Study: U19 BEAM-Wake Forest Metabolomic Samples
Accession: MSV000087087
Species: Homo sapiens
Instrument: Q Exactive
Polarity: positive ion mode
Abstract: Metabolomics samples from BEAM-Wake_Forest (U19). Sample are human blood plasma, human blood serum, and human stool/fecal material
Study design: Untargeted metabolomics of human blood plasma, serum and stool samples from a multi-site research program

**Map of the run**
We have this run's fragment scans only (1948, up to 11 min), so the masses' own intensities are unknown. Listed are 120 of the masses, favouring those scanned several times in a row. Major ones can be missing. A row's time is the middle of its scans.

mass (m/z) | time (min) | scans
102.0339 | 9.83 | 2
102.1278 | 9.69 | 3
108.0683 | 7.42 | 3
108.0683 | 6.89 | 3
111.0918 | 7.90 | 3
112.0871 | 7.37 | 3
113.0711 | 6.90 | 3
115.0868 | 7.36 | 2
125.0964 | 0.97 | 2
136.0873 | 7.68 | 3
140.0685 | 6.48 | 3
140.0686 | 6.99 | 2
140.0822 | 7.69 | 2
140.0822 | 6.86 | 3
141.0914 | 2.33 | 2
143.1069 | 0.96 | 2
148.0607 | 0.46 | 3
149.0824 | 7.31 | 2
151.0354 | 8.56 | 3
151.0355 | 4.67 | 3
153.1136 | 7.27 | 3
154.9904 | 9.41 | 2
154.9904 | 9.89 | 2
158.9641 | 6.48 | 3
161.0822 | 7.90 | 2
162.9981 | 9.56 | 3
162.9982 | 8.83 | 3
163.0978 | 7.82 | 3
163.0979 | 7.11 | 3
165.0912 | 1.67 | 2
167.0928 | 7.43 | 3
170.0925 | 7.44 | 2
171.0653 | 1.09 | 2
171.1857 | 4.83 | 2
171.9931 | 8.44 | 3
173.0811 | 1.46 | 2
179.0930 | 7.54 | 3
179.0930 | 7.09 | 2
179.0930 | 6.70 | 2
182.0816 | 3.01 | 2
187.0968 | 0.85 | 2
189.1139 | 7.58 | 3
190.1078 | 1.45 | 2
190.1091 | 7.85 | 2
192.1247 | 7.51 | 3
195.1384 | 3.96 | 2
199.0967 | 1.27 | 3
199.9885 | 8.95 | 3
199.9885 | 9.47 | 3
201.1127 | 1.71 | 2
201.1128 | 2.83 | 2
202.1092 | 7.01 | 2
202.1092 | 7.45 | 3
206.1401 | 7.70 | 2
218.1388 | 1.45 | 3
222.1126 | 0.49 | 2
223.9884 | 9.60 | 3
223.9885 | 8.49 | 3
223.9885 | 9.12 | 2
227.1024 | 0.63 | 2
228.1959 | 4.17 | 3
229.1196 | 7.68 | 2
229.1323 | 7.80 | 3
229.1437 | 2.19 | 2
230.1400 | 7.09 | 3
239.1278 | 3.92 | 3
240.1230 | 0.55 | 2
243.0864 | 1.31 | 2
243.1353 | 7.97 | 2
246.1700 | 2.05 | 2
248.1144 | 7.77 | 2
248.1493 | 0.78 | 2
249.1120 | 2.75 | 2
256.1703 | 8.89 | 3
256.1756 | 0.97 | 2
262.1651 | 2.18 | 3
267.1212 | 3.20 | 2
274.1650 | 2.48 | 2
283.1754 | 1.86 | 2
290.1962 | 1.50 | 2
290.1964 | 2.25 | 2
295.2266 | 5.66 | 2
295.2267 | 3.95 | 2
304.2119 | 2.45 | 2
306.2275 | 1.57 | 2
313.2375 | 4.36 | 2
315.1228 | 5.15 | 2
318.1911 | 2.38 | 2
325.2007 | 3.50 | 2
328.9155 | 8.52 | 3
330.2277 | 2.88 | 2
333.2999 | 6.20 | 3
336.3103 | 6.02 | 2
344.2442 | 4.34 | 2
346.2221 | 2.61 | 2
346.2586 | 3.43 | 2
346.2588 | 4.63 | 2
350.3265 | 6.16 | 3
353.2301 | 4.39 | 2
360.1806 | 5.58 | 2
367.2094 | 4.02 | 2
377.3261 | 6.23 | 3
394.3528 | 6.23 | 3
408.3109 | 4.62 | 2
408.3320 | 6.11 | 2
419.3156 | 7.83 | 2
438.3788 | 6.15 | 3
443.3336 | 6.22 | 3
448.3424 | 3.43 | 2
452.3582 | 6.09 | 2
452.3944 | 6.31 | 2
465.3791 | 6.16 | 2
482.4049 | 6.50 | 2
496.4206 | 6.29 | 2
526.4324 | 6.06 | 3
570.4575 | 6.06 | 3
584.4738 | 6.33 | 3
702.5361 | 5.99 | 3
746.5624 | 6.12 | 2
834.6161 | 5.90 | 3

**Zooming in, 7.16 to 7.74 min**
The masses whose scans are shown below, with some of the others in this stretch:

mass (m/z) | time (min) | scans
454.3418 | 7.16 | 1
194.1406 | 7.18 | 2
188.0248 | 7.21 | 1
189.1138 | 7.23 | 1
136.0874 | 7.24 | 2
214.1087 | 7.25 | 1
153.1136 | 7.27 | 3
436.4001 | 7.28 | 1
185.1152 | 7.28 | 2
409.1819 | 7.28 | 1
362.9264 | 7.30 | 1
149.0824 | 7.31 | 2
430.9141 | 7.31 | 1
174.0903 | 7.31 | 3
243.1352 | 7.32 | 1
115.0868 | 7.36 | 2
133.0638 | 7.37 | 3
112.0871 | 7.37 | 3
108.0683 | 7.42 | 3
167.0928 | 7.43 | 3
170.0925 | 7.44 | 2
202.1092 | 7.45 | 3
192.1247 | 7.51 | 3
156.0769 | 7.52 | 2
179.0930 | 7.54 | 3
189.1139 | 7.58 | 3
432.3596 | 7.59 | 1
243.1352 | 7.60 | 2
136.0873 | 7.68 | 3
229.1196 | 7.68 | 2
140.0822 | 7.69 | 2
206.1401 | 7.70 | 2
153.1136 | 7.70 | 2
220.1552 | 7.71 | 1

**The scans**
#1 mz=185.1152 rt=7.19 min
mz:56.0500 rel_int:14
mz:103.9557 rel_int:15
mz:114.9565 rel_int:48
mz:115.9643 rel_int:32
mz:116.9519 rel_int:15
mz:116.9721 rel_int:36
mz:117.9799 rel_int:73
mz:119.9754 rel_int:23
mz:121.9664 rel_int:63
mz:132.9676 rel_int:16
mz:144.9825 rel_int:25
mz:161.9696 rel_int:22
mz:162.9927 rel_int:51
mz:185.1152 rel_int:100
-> Unassigned.

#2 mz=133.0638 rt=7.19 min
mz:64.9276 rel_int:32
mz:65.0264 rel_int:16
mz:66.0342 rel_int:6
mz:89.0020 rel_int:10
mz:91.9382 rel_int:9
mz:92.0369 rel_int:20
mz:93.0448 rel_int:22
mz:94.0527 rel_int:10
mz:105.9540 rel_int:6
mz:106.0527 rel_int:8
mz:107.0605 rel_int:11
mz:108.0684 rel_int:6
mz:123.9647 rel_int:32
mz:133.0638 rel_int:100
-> Precursor loses HCN to 106.0527. By mass alone: 93.0448 C5H5N2+, 66.0342 C4H4N+.

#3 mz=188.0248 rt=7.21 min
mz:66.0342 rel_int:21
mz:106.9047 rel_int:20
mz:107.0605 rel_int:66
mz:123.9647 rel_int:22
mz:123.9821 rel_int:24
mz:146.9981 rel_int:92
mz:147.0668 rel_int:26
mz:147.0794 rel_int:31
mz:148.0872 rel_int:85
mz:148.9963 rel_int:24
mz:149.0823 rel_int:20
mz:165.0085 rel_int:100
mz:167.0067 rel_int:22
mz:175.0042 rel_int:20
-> Reads as iron adduct ion (FeC5H12N2O2+). (p = 0.65)

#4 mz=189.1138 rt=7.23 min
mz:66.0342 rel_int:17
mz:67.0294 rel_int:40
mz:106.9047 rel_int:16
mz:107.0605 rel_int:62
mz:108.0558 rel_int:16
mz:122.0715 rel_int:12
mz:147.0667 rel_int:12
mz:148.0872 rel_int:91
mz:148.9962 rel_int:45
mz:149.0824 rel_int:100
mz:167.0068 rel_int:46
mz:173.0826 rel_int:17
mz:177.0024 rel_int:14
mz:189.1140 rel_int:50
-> Ion formula probably C10H13N4+. (p = 0.69).
Peak formulas, by exact mass:
m/z 189.1140 precursor
m/z 173.0826 C9H9N4+
m/z 149.0824 C7H9N4+
m/z 148.0872 C8H10N3+
m/z 147.0667 C7H7N4+
m/z 122.0715 C6H8N3+
m/z 108.0558 C5H6N3+
m/z 107.0605 C6H7N2+
m/z 67.0294 C3H3N2+
m/z 66.0342 C4H4N+

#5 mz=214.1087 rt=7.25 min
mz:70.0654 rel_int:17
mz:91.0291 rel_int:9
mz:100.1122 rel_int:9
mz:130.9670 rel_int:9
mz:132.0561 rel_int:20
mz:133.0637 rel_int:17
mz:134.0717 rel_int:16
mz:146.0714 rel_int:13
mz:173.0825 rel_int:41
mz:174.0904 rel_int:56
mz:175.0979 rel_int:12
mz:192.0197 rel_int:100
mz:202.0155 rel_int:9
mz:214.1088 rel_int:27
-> Ion formula probably C11H12N5+. (p = 0.60).
Peak formulas, by exact mass:
m/z 214.1088 precursor
m/z 175.0979 C9H11N4+
m/z 174.0904 C9H10N4+•
m/z 173.0825 C9H9N4+
m/z 146.0714 C8H8N3+
m/z 134.0717 C7H8N3+
m/z 133.0637 C7H7N3+•
m/z 132.0561 C7H6N3+
m/z 91.0291 C5H3N2+
m/z 70.0654 C4H8N+

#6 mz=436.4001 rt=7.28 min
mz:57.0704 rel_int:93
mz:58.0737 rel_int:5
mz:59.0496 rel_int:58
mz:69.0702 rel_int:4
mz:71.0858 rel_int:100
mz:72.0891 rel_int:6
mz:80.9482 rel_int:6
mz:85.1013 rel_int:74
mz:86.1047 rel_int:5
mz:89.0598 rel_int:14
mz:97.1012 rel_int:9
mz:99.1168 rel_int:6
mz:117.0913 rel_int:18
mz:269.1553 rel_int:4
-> [M+NH4]+ of C24H50O5; a weak lead is CCCCCCCCCCCCOCC(C)OCC(C)OCC(C)OCC(C)O or something close to it. (p = 0.56). Class: Organooxygen compounds.
Peak formulas, by exact mass:
m/z 117.0913 C6H13O2+
m/z 99.1168 C7H15+
m/z 97.1012 C7H13+
m/z 85.1013 C6H13+
m/z 71.0858 C5H11+
m/z 69.0702 C5H9+
m/z 59.0496 C3H7O+
m/z 57.0704 C4H9+

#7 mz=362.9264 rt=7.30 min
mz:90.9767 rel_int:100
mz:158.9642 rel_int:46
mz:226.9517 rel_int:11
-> Likely salt cluster ion. (p = 0.94)

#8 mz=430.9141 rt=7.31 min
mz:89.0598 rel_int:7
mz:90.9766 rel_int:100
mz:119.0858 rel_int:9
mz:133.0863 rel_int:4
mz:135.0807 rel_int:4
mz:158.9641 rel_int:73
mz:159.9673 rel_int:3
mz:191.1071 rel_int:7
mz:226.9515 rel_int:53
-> Likely salt cluster ion. (p = 0.84)

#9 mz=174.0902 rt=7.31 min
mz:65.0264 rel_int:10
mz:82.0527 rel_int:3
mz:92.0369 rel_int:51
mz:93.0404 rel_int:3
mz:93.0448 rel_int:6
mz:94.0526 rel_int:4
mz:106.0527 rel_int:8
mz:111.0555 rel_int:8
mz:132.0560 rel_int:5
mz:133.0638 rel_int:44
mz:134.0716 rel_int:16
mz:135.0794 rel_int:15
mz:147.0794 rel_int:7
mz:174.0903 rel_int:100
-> Precursor loses HCN to 147.0794. By mass alone: 134.0716 C7H8N3+, 132.0560 C7H6N3+.

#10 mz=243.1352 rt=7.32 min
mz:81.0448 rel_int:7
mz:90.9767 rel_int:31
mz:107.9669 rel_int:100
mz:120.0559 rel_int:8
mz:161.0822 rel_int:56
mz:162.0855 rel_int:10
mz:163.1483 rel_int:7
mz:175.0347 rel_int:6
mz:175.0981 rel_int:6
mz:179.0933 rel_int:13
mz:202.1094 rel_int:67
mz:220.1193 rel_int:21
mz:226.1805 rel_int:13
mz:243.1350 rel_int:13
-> Ion formula C12H15N6+; adduct and structure open. This ion alone may not settle the call. Some main peaks are unassigned, so the spectrum may be mixed.

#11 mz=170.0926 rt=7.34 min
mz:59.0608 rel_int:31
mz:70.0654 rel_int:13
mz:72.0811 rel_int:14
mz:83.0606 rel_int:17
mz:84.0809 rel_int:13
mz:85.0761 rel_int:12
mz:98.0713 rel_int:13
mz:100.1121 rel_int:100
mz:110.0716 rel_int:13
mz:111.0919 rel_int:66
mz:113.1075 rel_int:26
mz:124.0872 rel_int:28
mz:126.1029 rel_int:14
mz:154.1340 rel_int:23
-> C7H12N3O2+; most likely C7H11N3O2 as [M+H]+. No structure assigned. (p = 0.79).
Ranked candidates:
1-Methyl-L-histidine, Cn1cnc(CC(N)C(=O)O)c1 as [M+H]+ (0.06)
3-methylhistidine, C[n+]1c[nH]cc1CC(N)C(=O)O as [M+H]+ (0.06)
2-(1H-imidazol-5-ylmethylamino)propanoic acid, CC(NCc1cnc[nH]1)C(=O)O as [M+H]+ (0.04)
not listed (0.84)
Peak formulas, by exact mass:
m/z 126.1029 C6H12N3+
m/z 124.0872 C6H10N3+
m/z 111.0919 C6H11N2+
m/z 110.0716 C5H8N3+
m/z 98.0713 C4H8N3+
m/z 85.0761 C4H9N2+
m/z 84.0809 C5H10N+
m/z 83.0606 C4H7N2+
m/z 72.0811 C4H10N+
m/z 70.0654 C4H8N+
m/z 59.0608 C2H7N2+

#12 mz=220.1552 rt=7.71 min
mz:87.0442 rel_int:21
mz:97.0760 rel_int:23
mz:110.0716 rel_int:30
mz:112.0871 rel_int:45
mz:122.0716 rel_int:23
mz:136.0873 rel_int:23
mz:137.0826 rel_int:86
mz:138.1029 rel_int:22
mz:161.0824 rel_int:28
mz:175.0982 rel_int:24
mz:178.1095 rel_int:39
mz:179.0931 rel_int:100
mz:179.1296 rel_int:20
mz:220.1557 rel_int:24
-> Ion formula probably C11H18N5+. (p = 0.52).
Peak formulas, by exact mass:
m/z 220.1557 precursor
m/z 179.1296 C9H15N4+
m/z 178.1095 C8H12N5+
m/z 175.0982 C9H11N4+
m/z 161.0824 C8H9N4+
m/z 138.1029 C7H12N3+
m/z 137.0826 C6H9N4+
m/z 136.0873 C7H10N3+
m/z 122.0716 C6H8N3+
m/z 112.0871 C5H10N3+
m/z 110.0716 C5H8N3+
m/z 97.0760 C5H9N2+

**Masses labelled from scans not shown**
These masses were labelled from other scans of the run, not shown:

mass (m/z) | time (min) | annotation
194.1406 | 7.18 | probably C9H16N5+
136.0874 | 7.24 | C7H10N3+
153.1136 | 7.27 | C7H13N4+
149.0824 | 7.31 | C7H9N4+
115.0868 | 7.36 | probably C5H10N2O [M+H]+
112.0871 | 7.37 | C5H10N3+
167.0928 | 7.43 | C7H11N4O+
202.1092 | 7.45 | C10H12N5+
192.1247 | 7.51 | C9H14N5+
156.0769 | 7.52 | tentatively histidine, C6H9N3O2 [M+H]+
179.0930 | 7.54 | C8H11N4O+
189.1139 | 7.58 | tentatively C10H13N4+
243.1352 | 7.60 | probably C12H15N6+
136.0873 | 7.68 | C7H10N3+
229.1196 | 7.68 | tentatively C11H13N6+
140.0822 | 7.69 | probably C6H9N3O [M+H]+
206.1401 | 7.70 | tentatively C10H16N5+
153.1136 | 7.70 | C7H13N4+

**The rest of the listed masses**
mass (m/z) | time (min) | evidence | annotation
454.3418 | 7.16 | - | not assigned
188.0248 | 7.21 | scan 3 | probably an iron adduct ion
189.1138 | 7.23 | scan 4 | tentatively C10H13N4+
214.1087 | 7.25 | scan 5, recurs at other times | tentatively C11H12N5+ (perhaps background, or a peak's tail)
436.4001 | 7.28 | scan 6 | tentatively CCCCCCCCCCCCOCC(C)OCC(C)OCC(C)OCC(C)O or an isomer, C24H50O5 [M+NH4]+, usually a lab contaminant
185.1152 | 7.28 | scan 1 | not assigned
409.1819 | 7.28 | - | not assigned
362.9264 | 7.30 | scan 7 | probably a salt cluster ion
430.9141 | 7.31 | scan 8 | probably a salt cluster ion
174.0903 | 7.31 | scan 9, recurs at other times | not assigned (perhaps background, or a peak's tail)
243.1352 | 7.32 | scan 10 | probably C12H15N6+ (the spectrum may be mixed)
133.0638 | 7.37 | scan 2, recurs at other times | not assigned (perhaps background, or a peak's tail)
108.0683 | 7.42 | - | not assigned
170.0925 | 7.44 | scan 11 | probably C7H11N3O2 [M+H]+
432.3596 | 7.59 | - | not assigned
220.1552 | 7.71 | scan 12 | tentatively C11H18N5+